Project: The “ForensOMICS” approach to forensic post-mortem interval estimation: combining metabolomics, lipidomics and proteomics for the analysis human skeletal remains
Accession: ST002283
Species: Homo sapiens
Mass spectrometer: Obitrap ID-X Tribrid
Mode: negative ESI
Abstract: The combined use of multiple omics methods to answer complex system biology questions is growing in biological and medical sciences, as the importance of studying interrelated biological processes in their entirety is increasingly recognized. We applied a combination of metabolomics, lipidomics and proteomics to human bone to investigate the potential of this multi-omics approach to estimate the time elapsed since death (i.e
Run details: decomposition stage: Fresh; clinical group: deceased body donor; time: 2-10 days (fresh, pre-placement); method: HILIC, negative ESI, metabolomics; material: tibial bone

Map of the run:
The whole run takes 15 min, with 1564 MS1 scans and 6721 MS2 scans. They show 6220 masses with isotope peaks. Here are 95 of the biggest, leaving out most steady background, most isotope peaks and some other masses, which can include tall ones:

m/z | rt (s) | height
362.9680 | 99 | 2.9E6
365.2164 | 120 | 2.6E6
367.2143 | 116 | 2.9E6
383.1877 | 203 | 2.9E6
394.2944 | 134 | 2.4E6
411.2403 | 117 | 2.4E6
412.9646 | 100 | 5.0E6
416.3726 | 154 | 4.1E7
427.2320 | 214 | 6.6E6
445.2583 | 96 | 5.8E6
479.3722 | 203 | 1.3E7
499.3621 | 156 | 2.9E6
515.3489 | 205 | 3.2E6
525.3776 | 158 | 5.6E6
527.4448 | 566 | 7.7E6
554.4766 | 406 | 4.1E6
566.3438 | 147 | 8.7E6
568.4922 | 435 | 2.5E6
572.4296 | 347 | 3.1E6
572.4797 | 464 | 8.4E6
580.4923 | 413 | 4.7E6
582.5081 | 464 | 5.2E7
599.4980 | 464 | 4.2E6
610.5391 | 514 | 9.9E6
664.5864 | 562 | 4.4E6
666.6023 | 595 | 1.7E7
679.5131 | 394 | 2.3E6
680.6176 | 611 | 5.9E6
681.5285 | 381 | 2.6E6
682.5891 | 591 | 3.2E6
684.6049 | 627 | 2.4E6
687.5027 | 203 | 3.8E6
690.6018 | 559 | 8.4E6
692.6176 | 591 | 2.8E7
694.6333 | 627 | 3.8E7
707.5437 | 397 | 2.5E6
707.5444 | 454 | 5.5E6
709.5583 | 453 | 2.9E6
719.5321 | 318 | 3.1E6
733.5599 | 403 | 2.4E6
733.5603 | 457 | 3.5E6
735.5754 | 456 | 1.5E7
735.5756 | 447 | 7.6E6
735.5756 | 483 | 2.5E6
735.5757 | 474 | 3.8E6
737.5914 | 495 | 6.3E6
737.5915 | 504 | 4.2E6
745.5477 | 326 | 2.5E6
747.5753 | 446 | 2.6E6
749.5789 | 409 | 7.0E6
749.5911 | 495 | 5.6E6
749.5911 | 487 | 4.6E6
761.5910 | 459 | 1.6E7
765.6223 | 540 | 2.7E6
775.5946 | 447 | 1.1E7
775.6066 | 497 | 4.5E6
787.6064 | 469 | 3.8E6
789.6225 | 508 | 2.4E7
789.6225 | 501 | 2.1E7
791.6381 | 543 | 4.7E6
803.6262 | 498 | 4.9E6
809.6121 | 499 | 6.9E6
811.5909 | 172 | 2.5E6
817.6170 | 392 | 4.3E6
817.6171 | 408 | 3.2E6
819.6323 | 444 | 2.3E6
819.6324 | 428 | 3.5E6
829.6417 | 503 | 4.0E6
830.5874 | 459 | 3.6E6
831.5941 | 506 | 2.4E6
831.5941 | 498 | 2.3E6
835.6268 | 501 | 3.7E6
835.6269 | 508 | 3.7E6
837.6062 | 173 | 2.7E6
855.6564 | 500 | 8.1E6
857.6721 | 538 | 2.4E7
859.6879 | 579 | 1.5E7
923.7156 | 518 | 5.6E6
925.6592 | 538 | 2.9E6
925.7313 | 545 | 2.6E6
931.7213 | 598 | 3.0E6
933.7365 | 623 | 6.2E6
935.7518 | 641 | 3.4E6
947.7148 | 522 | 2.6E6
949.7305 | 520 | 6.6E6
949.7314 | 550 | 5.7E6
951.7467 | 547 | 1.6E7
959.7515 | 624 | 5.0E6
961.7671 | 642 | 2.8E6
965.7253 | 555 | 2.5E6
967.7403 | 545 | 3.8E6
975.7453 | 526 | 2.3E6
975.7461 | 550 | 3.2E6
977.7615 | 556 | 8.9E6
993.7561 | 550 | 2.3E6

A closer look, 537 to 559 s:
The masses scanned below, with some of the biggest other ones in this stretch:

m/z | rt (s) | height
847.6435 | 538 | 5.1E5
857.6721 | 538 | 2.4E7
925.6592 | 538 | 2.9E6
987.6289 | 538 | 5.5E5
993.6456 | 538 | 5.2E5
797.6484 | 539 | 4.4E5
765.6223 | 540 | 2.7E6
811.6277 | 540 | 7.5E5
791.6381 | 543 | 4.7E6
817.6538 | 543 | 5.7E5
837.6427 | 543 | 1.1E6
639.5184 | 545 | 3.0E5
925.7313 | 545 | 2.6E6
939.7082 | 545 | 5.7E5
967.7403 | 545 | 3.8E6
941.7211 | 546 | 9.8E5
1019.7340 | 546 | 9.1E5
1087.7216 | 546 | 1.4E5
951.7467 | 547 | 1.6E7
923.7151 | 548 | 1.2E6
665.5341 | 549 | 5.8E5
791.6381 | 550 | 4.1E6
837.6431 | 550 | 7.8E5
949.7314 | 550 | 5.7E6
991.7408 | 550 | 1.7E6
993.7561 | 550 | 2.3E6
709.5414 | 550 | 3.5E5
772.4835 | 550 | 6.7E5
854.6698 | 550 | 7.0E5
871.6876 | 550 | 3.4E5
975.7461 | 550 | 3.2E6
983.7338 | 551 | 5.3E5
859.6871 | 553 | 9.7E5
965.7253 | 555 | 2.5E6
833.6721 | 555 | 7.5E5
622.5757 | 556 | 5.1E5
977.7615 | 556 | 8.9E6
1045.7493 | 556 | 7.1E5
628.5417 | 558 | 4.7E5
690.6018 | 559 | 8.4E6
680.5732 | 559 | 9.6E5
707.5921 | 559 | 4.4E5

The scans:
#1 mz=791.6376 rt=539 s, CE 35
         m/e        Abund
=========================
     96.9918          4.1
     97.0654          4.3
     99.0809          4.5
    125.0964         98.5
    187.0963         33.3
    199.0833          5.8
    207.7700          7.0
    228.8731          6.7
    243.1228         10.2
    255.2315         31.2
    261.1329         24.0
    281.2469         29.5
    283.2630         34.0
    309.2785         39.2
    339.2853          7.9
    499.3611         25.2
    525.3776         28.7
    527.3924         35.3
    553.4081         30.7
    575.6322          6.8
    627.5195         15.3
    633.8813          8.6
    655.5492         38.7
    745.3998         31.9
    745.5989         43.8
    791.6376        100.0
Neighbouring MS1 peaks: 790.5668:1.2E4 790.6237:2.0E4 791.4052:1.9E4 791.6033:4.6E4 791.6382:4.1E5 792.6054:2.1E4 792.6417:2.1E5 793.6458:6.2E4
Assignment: Ion formula probably C48H87O8-.
Peak assignments:
791.6376: precursor
745.5989: C46H81O7- (loss of C2H6O)
655.5492: C39H75O7- (loss of C9H12O)
627.5195: C37H71O7- (loss of C11H16O)
553.4081: C32H57O7-
527.3924: C30H55O7-
525.3776: C30H53O7-
499.3611: C28H51O7-
339.2853: C21H39O3-
309.2785: C20H37O2-
283.2630: C18H35O2-
281.2469: C18H33O2-
261.1329: C12H21O6-
255.2315: C16H31O2-
243.1228: C12H19O5-
187.0963: C9H15O4-
125.0964: C8H13O-
99.0809: C6H11O-
97.0654: C6H9O-
96.9918: C4HO3-

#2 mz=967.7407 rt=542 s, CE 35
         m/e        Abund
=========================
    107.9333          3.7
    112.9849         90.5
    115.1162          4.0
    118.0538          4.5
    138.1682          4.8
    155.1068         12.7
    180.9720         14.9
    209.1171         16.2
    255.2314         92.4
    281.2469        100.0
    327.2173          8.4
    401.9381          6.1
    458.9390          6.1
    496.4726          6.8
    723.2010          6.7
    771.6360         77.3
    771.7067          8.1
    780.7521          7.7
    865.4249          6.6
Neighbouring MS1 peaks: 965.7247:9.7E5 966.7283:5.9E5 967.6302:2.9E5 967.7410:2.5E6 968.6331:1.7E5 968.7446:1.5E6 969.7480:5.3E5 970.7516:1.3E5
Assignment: Ion formula probably C56H103O12-. This ion alone may not settle the call. Confidence 0.60.
Peak assignments:
771.7067: C47H95O7- (loss of C9H8O5)
771.6360: C45H87O9- (loss of C11H16O3)
327.2173: C18H31O5-
281.2469: C18H33O2-
255.2314: C16H31O2-
209.1171: C12H17O3-
155.1068: C9H15O2-

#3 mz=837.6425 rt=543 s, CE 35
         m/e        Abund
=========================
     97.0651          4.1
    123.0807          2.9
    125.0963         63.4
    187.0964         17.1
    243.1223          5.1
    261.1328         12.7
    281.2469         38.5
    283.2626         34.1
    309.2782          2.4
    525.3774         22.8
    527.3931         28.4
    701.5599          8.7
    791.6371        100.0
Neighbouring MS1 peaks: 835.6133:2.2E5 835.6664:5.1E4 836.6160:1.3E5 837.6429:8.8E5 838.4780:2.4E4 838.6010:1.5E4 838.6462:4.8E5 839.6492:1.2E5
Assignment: The ion is C49H89O10-. Confidence 0.97. Class: Glycerolipids.
Peak assignments:
791.6371: C48H87O8- (loss of CH2O2)
701.5599: C40H77O9- (loss of C9H12O)
527.3931: C30H55O7-
525.3774: C30H53O7-
283.2626: C18H35O2-
281.2469: C18H33O2-
261.1328: C12H21O6-
243.1223: C12H19O5-
187.0964: C9H15O4-
125.0963: C8H13O-
97.0651: C6H9O-

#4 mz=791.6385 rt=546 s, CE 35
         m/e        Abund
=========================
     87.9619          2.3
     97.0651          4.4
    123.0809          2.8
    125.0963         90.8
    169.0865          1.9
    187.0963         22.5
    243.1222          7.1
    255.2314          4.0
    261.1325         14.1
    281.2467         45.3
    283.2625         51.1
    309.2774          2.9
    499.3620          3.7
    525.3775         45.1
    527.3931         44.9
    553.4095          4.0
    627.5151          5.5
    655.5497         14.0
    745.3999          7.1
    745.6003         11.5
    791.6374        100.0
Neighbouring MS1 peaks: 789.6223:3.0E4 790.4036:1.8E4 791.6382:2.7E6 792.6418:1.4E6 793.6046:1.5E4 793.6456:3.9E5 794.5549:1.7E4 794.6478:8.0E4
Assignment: C48H87O8-; most likely C48H88O8 as [M-H]-. No structure assigned. Confidence 0.98. Class: Glycerolipids.
Peak assignments:
791.6374: precursor
745.6003: C46H81O7- (loss of C2H6O)
655.5497: C39H75O7- (loss of C9H12O)
627.5151: C37H71O7- (loss of C11H16O)
553.4095: C32H57O7-
527.3931: C30H55O7-
525.3775: C30H53O7-
499.3620: C28H51O7-
283.2625: C18H35O2-
281.2467: C18H33O2-
261.1325: C12H21O6-
255.2314: C16H31O2-
243.1222: C12H19O5-
187.0963: C9H15O4-
125.0963: C8H13O-
97.0651: C6H9O-

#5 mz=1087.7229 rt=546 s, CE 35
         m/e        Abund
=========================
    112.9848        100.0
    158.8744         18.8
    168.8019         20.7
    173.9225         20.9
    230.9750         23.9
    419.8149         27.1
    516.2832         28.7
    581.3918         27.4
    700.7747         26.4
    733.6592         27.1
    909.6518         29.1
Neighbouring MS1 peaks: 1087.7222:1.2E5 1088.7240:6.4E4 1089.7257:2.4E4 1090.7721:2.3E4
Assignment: The ion is C60H102F3O13-. This ion alone may not settle the call. Confidence 0.90.
Peak assignments:
112.9848: C2F3O2-

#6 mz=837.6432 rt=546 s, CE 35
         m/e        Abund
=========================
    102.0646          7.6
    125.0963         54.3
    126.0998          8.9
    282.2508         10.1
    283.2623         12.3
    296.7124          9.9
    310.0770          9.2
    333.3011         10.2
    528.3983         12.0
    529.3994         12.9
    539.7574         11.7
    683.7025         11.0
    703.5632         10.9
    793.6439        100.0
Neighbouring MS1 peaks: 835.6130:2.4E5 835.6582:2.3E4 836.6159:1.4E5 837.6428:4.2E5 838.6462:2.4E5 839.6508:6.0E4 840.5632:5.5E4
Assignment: Elutes with scan 4, and together they fit one molecule, C48H88O8, as [M-H]- there and [M+HCOO]- here. That would make the ion C49H89O10-.
Peak assignments:
793.6439: C48H89O8- (loss of CO2)
333.3011: C19H41O4-
283.2623: C18H35O2-
125.0963: C8H13O-

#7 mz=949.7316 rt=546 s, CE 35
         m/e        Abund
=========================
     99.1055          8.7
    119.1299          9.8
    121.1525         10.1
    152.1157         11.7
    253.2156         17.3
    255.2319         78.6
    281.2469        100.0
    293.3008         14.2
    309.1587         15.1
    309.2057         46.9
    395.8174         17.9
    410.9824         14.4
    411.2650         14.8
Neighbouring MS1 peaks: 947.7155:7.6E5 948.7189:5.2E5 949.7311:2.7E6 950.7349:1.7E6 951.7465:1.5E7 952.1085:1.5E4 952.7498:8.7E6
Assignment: Ion formula probably C56H101O11-.
Peak assignments:
411.2650: C30H35O-
309.2057: C18H29O4-
281.2469: C18H33O2-
255.2319: C16H31O2-
253.2156: C16H29O2-

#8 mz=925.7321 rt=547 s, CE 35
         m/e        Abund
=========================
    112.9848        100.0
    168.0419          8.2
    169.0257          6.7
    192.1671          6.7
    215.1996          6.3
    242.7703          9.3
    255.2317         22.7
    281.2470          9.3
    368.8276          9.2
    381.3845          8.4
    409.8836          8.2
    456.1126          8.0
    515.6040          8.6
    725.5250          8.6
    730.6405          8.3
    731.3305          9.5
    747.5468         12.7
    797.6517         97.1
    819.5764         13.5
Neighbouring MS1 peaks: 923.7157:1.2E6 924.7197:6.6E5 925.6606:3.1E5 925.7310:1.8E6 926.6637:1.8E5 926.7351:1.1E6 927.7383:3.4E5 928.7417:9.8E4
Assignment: Ion formula probably C61H97O6-. This scan alone may not settle the call. Confidence 0.73.
Peak assignments:
797.6517: C58H85O-
747.5468: C48H75O6- (loss of C13H22)
281.2470: C18H33O2-
255.2317: C16H31O2-
215.1996: C13H27O2-

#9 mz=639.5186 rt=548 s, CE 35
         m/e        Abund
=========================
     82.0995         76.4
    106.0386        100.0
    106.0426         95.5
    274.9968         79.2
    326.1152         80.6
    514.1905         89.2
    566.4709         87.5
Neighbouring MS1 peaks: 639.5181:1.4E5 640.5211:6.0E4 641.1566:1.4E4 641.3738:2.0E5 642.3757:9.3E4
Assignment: Ion formula probably C38H71O7-.

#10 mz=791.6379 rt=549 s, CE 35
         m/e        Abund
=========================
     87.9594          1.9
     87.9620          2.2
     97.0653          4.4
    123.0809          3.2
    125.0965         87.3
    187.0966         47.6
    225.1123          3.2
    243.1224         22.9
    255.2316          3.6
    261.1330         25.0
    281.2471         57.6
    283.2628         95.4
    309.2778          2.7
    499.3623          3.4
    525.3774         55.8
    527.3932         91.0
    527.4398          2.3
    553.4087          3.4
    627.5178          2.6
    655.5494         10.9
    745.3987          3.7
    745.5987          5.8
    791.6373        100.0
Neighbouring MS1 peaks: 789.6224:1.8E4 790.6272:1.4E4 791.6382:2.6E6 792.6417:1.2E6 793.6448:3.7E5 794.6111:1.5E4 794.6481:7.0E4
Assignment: C48H87O8-; most likely C48H88O8 as [M-H]-. No structure assigned. Confidence 0.98. Class: Glycerolipids.
Peak assignments:
791.6373: precursor
745.5987: C46H81O7- (loss of C2H6O)
655.5494: C39H75O7- (loss of C9H12O)
527.3932: C30H55O7-
525.3774: C30H53O7-
283.2628: C18H35O2-
281.2471: C18H33O2-
261.1330: C12H21O6-
243.1224: C12H19O5-
187.0966: C9H15O4-
125.0965: C8H13O-
97.0653: C6H9O-

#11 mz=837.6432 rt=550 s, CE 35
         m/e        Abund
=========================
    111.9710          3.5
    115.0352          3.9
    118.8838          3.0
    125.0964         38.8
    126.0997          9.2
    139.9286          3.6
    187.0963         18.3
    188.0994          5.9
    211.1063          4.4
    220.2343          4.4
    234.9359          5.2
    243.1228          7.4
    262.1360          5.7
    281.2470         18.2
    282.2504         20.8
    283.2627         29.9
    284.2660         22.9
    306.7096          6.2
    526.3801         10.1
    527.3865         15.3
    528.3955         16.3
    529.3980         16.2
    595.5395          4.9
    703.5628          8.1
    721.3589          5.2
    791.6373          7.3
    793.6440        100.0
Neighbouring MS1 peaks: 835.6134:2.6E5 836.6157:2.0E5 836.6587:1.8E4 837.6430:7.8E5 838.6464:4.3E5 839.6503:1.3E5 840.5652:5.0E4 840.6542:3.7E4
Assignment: Appears at about the same time as scan 10, and together they fit one molecule, C48H88O8, as [M-H]- there and [M+HCOO]- here. That would make the ion C49H89O10-.
Peak assignments:
793.6440: C48H89O8- (loss of CO2)
791.6373: C48H87O8- (loss of CH2O2)
595.5395: C41H71O2-
283.2627: C18H35O2-
281.2470: C18H33O2-
243.1228: C12H19O5-
187.0963: C9H15O4-
125.0964: C8H13O-

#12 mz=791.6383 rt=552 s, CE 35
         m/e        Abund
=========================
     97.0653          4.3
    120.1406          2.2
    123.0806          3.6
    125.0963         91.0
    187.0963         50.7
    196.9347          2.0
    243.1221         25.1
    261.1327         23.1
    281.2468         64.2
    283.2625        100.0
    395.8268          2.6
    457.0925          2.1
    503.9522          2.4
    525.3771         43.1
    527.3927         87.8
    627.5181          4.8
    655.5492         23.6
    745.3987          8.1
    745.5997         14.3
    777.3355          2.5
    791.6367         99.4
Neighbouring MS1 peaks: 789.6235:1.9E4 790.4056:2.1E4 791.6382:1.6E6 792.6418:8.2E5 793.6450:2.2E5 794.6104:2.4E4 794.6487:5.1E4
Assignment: C48H87O8-; most likely C48H88O8 as [M-H]-. No structure assigned. Confidence 0.98. Class: Glycerolipids.
Peak assignments:
791.6367: precursor
745.5997: C46H81O7- (loss of C2H6O)
655.5492: C39H75O7- (loss of C9H12O)
627.5181: C37H71O7- (loss of C11H16O)
527.3927: C30H55O7-
525.3771: C30H53O7-
283.2625: C18H35O2-
281.2468: C18H33O2-
261.1327: C12H21O6-
243.1221: C12H19O5-
187.0963: C9H15O4-
125.0963: C8H13O-
97.0653: C6H9O-

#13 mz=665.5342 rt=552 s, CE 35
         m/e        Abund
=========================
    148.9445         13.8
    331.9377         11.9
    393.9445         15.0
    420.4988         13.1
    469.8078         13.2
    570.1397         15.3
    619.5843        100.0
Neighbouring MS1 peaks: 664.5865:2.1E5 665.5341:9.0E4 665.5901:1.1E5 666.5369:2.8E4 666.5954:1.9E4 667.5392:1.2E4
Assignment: Reads as inorganic or metal-containing ion. Confidence 0.65. The spectrum may be mixed.

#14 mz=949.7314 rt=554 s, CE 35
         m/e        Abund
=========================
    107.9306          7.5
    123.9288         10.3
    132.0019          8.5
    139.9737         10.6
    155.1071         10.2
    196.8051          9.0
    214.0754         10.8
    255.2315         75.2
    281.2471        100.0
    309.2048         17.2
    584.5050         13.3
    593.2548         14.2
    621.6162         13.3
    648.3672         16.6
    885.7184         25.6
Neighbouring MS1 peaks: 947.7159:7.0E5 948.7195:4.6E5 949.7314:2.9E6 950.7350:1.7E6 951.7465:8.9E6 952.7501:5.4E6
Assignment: Ion formula probably C56H101O11-.
Peak assignments:
885.7184: C55H97O8- (loss of CH2O2 + H2O)
621.6162: C41H81O3-
309.2048: C18H29O4-
281.2471: C18H33O2-
255.2315: C16H31O2-
155.1071: C9H15O2-

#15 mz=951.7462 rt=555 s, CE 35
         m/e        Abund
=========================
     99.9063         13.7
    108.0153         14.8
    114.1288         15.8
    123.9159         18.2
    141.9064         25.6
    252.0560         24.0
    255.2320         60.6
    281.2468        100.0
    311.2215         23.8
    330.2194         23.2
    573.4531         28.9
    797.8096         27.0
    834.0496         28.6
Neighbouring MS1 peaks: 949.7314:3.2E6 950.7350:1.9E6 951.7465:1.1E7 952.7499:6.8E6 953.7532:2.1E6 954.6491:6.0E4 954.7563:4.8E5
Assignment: Ion formula probably C56H101O11-.

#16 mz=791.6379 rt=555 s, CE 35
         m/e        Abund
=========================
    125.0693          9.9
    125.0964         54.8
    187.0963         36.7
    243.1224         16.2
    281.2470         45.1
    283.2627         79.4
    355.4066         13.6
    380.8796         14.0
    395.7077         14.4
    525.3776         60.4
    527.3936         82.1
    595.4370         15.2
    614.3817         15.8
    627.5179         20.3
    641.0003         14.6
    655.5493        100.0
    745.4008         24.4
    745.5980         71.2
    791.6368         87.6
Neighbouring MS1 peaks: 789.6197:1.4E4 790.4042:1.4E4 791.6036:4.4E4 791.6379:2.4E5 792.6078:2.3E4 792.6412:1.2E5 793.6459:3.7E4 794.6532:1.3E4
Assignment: Ion formula probably C48H87O8-.
Peak assignments:
791.6368: precursor
745.5980: C46H81O7- (loss of C2H6O)
655.5493: C39H75O7- (loss of C9H12O)
627.5179: C37H71O7- (loss of C11H16O)
527.3936: C30H55O7-
525.3776: C30H53O7-
283.2627: C18H35O2-
281.2470: C18H33O2-
243.1224: C12H19O5-
187.0963: C9H15O4-
125.0964: C8H13O-

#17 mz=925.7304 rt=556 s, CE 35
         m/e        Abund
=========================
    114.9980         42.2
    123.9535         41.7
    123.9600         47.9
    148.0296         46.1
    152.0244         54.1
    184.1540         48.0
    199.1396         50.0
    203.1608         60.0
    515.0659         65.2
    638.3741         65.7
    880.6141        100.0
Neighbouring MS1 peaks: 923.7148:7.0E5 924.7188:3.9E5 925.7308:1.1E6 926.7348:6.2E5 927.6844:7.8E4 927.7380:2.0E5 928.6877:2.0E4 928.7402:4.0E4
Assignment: Ion formula probably C61H97O6-. This scan alone may not settle the call. Much of the strong signal is not assigned to this ion.

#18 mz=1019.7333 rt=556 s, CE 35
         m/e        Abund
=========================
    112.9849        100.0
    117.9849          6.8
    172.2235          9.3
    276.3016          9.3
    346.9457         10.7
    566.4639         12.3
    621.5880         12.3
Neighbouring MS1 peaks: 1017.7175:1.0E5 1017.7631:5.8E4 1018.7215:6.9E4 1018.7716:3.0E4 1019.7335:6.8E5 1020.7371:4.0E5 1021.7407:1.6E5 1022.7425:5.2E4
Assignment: Ion formula probably C59H103O13-. This ion alone may not settle the call. Much of the strong signal is not assigned to this ion.

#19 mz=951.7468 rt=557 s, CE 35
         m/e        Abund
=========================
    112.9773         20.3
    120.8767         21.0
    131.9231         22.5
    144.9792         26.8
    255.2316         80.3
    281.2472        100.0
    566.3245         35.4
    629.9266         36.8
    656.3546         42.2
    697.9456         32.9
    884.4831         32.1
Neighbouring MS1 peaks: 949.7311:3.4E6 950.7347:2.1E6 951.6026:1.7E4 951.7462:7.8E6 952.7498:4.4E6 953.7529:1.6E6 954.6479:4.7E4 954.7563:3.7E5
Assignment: Ion formula probably C63H99O6-.

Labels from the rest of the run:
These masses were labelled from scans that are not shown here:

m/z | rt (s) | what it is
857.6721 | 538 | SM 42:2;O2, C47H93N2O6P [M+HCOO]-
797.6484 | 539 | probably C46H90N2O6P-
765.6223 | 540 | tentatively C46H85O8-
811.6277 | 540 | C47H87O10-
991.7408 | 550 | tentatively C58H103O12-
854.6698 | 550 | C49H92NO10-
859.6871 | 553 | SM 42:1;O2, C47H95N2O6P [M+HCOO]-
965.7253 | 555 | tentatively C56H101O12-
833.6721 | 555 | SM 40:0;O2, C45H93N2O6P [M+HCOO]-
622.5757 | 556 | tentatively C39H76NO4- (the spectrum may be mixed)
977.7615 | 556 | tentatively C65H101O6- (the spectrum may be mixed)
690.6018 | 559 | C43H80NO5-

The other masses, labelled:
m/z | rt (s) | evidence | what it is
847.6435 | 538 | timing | probably [M+Cl]- of the molecule that gives 857.6721 (SM 42:2;O2)
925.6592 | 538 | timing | probably [M+HCOO+HCOONa]- of the molecule that gives 857.6721 (SM 42:2;O2)
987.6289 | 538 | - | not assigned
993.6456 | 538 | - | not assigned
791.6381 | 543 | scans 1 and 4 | probably C48H88O8 [M-H]-
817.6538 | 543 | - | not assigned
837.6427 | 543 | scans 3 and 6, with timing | probably [M+HCOO]- of the molecule that gives 791.6381 (C48H88O8)
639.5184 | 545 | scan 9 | tentatively C38H71O7-
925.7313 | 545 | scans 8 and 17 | tentatively C61H97O6-
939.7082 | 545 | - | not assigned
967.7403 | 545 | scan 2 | tentatively C56H103O12-
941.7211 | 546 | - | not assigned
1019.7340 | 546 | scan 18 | tentatively C59H103O13- (the spectrum may be mixed)
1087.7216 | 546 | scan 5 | probably C60H102F3O13-
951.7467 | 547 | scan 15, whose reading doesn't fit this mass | not assigned
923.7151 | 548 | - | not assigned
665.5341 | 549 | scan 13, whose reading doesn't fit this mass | not assigned
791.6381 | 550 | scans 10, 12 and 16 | probably C48H88O8 [M-H]-
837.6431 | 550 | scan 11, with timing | probably [M+HCOO]- of the molecule that gives 791.6381 (C48H88O8)
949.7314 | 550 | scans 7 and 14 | tentatively C56H101O11-
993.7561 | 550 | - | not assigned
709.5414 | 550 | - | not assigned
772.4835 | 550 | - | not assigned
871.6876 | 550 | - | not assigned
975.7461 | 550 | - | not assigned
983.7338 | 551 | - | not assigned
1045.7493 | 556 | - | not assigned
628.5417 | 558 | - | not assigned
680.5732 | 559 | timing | probably [M+Cl]- of the molecule that gives 690.6018 (C42H79NO3)
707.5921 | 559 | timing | probably [M+NO3]- of the molecule that gives 690.6018 (C42H79NO3)

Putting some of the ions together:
- At 538 s, 3 masses probably come from one molecule, SM 42:2;O2 (C47H93N2O6P): 857.6721 [M+HCOO]-, 847.6435 [M+Cl]- and 925.6592 [M+HCOO+HCOONa]-.
- At 543 s, 2 masses probably come from one molecule, C48H88O8: 791.6381 [M-H]- and 837.6427 [M+HCOO]-.
- At 550 s, 2 masses probably come from one molecule, C48H88O8: 791.6381 [M-H]- and 837.6431 [M+HCOO]-.
- At 559 s, 3 masses probably come from one molecule, C42H79NO3: 690.6018 [M+HCOO]-, 680.5732 [M+Cl]- and 707.5921 [M+NO3]-.